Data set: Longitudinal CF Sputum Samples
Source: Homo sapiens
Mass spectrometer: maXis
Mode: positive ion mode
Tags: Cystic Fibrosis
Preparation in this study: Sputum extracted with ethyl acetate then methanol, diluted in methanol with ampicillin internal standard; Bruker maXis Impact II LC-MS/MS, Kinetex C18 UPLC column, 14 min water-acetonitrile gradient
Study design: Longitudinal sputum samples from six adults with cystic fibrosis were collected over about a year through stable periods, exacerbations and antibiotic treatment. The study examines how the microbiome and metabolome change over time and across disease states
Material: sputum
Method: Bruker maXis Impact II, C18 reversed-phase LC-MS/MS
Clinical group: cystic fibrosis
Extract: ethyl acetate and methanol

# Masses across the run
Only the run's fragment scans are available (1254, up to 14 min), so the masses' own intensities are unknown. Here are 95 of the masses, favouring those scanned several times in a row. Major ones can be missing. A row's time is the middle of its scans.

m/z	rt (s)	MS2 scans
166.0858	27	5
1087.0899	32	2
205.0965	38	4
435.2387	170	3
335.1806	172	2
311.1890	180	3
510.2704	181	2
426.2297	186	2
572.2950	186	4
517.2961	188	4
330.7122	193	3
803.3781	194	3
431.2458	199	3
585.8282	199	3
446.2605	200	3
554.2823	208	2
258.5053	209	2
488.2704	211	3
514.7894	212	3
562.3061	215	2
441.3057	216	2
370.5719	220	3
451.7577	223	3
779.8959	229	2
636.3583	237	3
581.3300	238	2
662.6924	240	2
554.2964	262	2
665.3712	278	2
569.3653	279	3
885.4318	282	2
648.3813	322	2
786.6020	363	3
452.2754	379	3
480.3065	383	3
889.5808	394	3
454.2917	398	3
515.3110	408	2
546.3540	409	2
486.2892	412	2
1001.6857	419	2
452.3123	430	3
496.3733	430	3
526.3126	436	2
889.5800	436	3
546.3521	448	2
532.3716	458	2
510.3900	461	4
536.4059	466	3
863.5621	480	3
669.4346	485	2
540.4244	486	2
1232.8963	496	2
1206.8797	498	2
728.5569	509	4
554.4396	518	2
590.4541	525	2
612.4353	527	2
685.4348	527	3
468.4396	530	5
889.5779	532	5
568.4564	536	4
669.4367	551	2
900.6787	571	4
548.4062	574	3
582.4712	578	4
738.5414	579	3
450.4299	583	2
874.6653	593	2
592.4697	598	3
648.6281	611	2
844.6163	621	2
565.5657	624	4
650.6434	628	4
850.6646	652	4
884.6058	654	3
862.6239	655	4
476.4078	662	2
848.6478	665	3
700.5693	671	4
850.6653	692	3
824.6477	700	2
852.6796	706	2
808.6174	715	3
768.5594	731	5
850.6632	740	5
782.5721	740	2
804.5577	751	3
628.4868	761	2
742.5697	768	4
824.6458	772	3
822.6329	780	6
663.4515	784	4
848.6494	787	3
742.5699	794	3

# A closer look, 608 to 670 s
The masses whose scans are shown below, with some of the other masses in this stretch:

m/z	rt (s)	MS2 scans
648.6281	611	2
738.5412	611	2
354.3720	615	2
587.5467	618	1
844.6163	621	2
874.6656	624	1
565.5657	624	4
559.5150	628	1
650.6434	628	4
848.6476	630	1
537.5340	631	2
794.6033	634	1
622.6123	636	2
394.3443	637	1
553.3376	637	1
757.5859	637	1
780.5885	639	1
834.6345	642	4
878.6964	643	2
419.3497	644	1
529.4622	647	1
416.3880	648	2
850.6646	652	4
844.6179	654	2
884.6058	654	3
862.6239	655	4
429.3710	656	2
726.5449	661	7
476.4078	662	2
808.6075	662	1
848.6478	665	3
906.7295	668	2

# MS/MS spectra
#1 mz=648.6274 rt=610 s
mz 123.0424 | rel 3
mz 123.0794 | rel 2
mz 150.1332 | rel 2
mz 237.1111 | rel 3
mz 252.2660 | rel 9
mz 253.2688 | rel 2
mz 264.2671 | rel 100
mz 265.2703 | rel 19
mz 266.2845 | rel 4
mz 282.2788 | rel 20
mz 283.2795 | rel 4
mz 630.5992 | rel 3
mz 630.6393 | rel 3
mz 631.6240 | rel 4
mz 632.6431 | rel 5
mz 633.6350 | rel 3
Fragments are those of a ceramide. Mass fits Cer 18:1;O2/24:1, C42H81NO3, as [M+H]+.
Assigned peaks:
264.2671 = C18H34N+
282.2788 = C18H36NO+

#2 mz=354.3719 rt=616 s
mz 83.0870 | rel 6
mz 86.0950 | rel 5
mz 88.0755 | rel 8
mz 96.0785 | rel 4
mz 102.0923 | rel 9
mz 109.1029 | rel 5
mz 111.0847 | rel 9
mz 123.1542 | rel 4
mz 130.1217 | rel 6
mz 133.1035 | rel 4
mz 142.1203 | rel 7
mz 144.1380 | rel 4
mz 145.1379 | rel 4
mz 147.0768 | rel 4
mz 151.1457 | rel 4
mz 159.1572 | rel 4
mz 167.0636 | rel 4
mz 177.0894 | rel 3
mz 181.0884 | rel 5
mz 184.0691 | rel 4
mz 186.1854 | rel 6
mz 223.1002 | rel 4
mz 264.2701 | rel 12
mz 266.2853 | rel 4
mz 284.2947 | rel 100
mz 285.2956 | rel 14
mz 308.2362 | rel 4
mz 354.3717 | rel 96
C23H48NO+; most likely C23H47NO as [M+H]+. No structure assigned.
Assigned peaks:
88.0755 = C4H10NO+
130.1217 = C7H16NO+
144.1380 = C8H18NO+
186.1854 = C11H24NO+
284.2947 = C18H38NO+ (loss of C5H10)
354.3717 = C23H48NO+ precursor
Structure candidates for C23H47NO [M+H]+, most likely first:
N-(3-methylbutyl)octadecanamide, CCCCCCCCCCCCCCCCCC(=O)NCCC(C)C 0.11
amylamine-C18:0, CCCCCCCCCCCCCCCCCC(=O)NCCCCC 0.08
other 0.81

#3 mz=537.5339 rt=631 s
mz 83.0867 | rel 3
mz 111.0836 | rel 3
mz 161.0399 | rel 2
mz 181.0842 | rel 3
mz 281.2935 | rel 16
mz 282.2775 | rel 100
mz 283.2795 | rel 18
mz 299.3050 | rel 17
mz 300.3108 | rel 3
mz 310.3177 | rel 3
C34H69N2O2+; most likely C34H68N2O2 as [M+H]+. No structure assigned. This scan alone may not settle the call.
Assigned peaks:
281.2935 = C18H37N2+
282.2775 = C18H36NO+
299.3050 = C18H39N2O+
Structure candidates for C34H68N2O2 [M+H]+, most likely first:
N-[2-(hexadecanoylamino)ethyl]hexadecanamide, CCCCCCCCCCCCCCCC(=O)NCCNC(=O)CCCCCCCCCCCCCCC 0.45
other 0.55

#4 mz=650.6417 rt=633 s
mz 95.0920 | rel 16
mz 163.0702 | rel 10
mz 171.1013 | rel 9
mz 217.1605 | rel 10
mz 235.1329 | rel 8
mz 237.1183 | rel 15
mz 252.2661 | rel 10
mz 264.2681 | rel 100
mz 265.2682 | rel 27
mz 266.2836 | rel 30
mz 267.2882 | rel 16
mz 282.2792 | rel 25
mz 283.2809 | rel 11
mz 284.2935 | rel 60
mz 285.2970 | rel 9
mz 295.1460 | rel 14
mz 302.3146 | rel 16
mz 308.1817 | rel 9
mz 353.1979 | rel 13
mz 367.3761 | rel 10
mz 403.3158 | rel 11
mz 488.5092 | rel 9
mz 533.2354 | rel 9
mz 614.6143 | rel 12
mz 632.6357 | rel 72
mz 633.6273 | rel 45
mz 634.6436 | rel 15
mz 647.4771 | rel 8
Level 3: Cer 18:1;O2/24:0 | C42H83NO3 | [M+H]+.
Assigned peaks:
171.1013 = C9H15O3+
264.2681 = C18H34N+
266.2836 = C18H36N+
282.2792 = C18H36NO+
284.2935 = C18H38NO+

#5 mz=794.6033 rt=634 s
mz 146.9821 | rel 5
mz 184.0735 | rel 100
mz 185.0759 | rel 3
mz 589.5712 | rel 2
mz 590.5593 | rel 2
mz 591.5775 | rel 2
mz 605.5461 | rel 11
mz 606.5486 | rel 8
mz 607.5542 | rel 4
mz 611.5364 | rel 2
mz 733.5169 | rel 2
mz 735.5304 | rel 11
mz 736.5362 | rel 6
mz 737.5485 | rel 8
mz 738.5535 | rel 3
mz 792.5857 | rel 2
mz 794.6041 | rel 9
Likely the lipid PC O-38:5 (C46H84NO7P, [M+H]+). This scan alone may not settle the call.
Assigned peaks:
735.5304 = C43H76O7P+ (loss of C3H9N)
737.5485 = C43H78O7P+ (loss of C3H7N)
794.6041 = C46H85NO7P+ precursor

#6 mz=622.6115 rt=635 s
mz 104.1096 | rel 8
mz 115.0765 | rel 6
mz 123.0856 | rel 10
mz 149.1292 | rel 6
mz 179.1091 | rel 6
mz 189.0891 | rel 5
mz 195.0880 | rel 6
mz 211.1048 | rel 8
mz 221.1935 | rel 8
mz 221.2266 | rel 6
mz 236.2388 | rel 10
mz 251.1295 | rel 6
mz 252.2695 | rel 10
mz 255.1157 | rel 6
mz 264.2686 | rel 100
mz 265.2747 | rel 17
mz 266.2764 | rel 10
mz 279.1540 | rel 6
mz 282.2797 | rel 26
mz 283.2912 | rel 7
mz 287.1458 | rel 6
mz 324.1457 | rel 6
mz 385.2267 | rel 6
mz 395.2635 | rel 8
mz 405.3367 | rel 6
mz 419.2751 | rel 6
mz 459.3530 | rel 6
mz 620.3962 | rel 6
[M+H]+ of Cer 18:1;O2/22:0, C40H79NO3 (rule-based lipid annotation).
Assigned peaks:
221.2266 = C16H29+
264.2686 = C18H34N+
282.2797 = C18H36NO+

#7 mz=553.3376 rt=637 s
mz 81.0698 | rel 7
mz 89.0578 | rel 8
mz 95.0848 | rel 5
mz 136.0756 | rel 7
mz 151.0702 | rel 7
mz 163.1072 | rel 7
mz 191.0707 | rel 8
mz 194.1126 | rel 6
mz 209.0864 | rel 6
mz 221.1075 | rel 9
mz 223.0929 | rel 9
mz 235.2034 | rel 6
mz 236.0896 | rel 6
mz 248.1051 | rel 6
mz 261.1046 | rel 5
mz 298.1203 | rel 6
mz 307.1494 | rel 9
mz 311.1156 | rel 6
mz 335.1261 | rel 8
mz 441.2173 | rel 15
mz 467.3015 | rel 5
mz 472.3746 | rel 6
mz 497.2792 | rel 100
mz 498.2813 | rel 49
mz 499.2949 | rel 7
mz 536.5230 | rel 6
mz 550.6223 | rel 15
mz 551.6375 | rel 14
Best ion formula, uncertain: C32H51NaO4P+. This ion alone may not settle the call.
Assigned peaks:
81.0698 = C6H9+
95.0848 = C7H11+
235.2034 = C14H28NaO+
441.2173 = C24H35NaO4P+
497.2792 = C28H43NaO4P+ (loss of C4H8)

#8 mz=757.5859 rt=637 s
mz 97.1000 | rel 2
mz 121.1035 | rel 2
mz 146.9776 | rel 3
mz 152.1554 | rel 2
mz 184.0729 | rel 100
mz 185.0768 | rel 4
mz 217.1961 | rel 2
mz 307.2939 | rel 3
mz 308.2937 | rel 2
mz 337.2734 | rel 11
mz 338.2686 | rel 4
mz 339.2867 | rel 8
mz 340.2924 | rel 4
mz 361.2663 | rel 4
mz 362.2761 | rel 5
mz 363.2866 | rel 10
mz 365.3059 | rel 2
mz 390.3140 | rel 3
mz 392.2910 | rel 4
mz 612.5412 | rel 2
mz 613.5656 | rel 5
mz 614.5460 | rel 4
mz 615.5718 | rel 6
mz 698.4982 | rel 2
A weak lead: SM 37:3;O3, C42H81N2O7P, [M+H]+.
Assigned peaks:
337.2734 = C21H37O3+

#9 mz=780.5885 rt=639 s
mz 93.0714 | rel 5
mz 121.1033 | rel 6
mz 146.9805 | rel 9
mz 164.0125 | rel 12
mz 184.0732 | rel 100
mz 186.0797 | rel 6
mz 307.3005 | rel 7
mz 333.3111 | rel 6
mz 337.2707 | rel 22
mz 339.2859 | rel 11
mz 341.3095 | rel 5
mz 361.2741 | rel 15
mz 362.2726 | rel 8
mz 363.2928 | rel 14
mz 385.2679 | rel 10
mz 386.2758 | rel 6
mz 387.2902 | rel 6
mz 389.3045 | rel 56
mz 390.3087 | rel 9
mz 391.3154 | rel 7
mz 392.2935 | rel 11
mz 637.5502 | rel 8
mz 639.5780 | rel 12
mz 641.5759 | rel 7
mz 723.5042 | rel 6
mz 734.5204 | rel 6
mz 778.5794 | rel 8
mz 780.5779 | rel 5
Best ion formula, uncertain: C45H83NO7P+.
Assigned peaks:
361.2741 = C23H37O3+
363.2928 = C26H37N+•
387.2902 = C25H39O3+
389.3045 = C25H41O3+
392.2935 = C27H38NO+
637.5502 = C36H78O6P+

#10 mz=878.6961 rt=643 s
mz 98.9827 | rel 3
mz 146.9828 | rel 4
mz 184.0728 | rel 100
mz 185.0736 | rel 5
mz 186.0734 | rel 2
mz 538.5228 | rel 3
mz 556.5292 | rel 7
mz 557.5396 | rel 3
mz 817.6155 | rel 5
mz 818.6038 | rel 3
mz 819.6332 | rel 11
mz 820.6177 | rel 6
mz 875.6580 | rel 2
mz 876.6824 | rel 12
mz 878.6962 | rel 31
C52H97NO7P+; most likely C52H96NO7P as [M+H]+. No structure assigned.
Assigned peaks:
556.5292 = C34H70NO4+
820.6177 = C48H87NO7P+ (loss of C4H10)
878.6962 = C52H97NO7P+ precursor

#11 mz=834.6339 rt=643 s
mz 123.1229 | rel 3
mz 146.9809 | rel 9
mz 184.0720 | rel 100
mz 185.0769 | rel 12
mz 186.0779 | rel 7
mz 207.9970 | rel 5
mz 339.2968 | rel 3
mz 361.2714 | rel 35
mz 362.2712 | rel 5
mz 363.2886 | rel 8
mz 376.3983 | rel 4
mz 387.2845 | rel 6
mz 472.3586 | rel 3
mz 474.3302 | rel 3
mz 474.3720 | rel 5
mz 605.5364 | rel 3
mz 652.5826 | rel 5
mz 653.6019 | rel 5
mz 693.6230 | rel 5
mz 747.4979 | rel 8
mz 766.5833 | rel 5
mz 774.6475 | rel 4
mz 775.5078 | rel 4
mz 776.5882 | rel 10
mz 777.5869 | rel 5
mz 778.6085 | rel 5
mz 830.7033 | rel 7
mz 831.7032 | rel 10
Best ion formula, uncertain: C49H89NO7P+. This scan alone may not settle the call.
Assigned peaks:
361.2714 = C23H37O3+
363.2886 = C23H39O3+
652.5826 = C47H74N+
653.6019 = C48H77+
778.6085 = C46H85NO6P+ (loss of C3H4O)

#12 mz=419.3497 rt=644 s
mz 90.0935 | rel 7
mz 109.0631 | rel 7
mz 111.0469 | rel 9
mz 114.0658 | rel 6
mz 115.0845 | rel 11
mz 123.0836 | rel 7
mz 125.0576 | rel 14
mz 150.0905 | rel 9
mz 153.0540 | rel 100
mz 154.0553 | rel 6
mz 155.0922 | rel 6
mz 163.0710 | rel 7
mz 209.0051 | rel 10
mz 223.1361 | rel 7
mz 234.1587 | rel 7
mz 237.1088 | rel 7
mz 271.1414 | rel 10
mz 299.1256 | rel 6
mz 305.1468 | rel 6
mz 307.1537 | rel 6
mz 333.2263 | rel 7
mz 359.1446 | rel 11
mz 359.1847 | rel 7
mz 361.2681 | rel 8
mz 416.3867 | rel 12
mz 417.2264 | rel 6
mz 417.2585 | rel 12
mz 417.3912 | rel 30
C27H47O3+; most likely C27H46O3 as [M+H]+. No structure assigned. This scan alone may not settle the call.
Assigned peaks:
153.0540 = C8H9O3+

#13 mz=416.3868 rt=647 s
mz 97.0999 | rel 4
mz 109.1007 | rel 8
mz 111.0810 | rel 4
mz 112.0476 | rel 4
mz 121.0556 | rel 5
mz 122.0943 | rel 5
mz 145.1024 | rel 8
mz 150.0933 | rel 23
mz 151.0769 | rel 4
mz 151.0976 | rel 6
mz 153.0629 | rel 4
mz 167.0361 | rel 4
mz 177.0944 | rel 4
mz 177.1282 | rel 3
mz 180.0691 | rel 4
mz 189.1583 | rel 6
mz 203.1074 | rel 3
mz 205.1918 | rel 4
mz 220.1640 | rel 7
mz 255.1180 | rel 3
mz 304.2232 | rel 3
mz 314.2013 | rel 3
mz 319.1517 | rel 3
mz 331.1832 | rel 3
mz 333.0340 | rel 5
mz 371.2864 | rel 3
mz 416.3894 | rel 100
Best ion formula, uncertain: C28H50NO+. This scan alone may not settle the call.

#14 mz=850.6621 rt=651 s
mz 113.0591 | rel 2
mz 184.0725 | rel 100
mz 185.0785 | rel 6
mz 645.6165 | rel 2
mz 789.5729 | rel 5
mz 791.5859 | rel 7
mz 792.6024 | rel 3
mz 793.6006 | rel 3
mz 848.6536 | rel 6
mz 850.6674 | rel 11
Level 3: PC O-42:5 | C50H92NO7P | [M+H]+.

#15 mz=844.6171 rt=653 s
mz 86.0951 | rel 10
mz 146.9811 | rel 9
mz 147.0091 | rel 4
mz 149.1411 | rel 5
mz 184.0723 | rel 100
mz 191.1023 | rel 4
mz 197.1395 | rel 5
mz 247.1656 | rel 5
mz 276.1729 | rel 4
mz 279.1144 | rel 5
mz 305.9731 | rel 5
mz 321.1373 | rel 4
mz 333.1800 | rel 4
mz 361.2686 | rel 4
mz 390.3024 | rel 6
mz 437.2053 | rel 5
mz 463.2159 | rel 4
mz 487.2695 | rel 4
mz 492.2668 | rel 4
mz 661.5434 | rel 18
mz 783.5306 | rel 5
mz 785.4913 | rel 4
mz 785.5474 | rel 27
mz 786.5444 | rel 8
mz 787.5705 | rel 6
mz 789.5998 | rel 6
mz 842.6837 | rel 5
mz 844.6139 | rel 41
Best ion formula, uncertain: C48H88NNaO7P+.
Assigned peaks:
146.9811 = C2H5NaO4P+
247.1656 = C14H24NaO2+
333.1800 = C14H31NaO5P+
437.2053 = C21H35NaO6P+
785.5474 = C45H79NaO7P+ (loss of C3H9N)
844.6139 = C48H88NNaO7P+ precursor

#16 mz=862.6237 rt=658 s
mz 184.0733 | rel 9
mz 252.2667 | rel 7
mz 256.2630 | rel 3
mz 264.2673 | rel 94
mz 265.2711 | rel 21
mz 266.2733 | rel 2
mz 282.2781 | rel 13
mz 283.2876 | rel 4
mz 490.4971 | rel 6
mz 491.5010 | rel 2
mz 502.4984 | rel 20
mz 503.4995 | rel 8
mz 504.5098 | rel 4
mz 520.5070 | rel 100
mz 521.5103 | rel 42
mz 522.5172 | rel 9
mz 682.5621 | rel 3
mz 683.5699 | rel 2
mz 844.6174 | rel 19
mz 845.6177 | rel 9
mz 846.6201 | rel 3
Hex2Cer 18:1;O2/16:0, C46H87NO13, [M+H]+ (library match).
Assigned peaks:
256.2630 = C16H34NO+
264.2673 = C18H34N+
282.2781 = C18H36NO+
490.4971 = C33H64NO+
502.4984 = C34H64NO+
520.5070 = C34H66NO2+
682.5621 = C40H76NO7+

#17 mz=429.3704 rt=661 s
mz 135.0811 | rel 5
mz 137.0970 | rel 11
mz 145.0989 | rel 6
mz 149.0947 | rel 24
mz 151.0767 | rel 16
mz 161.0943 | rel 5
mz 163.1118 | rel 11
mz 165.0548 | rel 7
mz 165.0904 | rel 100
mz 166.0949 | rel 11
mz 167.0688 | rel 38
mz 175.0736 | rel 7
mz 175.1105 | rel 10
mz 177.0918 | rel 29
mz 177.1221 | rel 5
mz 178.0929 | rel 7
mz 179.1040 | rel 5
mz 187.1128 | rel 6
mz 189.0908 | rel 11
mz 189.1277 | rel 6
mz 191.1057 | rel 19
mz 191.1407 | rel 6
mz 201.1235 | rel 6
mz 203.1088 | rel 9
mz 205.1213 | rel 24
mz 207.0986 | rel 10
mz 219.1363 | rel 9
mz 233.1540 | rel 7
The ion is C29H49O2+. This scan alone may not settle the call.
Assigned peaks:
135.0811 = C9H11O+
163.1118 = C11H15O+
165.0904 = C10H13O2+
175.1105 = C12H15O+
189.0908 = C12H13O2+
189.1277 = C13H17O+
191.1057 = C12H15O2+
205.1213 = C13H17O2+
233.1540 = C15H21O2+

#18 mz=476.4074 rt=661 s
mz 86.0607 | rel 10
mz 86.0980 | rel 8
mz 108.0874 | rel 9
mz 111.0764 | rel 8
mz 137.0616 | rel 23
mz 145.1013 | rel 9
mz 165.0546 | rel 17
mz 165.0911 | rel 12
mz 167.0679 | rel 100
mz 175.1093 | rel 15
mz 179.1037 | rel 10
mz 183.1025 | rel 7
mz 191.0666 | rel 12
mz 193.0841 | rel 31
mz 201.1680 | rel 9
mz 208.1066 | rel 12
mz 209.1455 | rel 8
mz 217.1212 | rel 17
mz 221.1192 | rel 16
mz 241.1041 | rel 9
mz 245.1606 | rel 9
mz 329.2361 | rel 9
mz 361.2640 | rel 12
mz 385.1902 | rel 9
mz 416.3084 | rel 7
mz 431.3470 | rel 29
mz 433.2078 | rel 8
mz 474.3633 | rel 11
Best ion formula, uncertain: C30H54NO3+. This scan alone may not settle the call. Some main peaks are unassigned, so the spectrum may be mixed.

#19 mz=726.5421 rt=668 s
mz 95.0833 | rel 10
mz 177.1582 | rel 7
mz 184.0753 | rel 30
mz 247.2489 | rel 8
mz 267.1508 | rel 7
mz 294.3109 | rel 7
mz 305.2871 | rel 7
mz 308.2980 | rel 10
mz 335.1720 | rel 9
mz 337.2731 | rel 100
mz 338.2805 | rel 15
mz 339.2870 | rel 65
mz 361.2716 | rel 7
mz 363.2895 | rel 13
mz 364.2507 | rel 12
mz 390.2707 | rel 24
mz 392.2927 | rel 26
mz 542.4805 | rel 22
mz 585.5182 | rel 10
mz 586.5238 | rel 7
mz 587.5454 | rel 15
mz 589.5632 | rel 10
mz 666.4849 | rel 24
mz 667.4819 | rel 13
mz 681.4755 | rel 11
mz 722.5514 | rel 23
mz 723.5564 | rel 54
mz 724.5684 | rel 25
The ion is C41H77NO7P+.

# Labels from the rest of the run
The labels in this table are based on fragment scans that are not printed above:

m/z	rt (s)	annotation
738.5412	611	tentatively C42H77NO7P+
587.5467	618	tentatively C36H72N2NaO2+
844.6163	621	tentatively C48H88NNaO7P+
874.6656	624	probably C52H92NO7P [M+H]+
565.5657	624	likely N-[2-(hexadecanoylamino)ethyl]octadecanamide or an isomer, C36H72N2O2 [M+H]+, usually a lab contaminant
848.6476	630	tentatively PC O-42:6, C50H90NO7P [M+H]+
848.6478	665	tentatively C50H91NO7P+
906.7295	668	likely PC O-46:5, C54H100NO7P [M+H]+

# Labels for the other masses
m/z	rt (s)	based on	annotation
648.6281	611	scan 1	Cer 18:1;O2/24:1, C42H81NO3 [M+H]+
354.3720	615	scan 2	probably C23H47NO [M+H]+
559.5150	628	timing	probably [M+Na]+ of the molecule that gives 537.5340 (C34H68N2O2)
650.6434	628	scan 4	Cer 18:1;O2/24:0, C42H83NO3 [M+H]+
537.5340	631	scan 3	probably C34H68N2O2 [M+H]+
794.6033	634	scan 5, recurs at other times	likely PC O-38:5, C46H84NO7P [M+H]+ (perhaps background, or a peak's tail)
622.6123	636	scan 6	Cer 18:1;O2/22:0, C40H79NO3 [M+H]+
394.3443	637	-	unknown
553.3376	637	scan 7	tentatively C32H51NaO4P+
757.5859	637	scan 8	tentatively SM 37:3;O3, C42H81N2O7P [M+H]+
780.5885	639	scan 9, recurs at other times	tentatively C45H83NO7P+ (perhaps background, or a peak's tail)
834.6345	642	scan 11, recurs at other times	tentatively C49H89NO7P+ (perhaps background, or a peak's tail)
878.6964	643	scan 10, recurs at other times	probably C52H96NO7P [M+H]+ (perhaps background, or a peak's tail)
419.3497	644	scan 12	probably C27H46O3 [M+H]+
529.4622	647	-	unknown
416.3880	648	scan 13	tentatively C28H50NO+
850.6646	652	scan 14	PC O-42:5, C50H92NO7P [M+H]+
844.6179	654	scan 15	tentatively C48H88NNaO7P+
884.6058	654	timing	probably [M+Na]+ of the molecule that gives 862.6239 (putatively Hex2Cer 18:1;O2/16:0)
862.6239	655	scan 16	putatively Hex2Cer 18:1;O2/16:0, C46H87NO13 [M+H]+
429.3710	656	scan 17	probably C29H49O2+
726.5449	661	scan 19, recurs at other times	probably C41H77NO7P+ (perhaps background, or a peak's tail)
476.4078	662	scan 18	tentatively C30H54NO3+ (the spectrum may be mixed)
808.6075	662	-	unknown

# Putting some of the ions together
- At 631 s, 2 masses probably come from one molecule, C34H68N2O2: 537.5340 [M+H]+ and 559.5150 [M+Na]+.
- At 655 s, 2 masses probably come from one molecule, putatively Hex2Cer 18:1;O2/16:0 (C46H87NO13): 862.6239 [M+H]+ and 884.6058 [M+Na]+.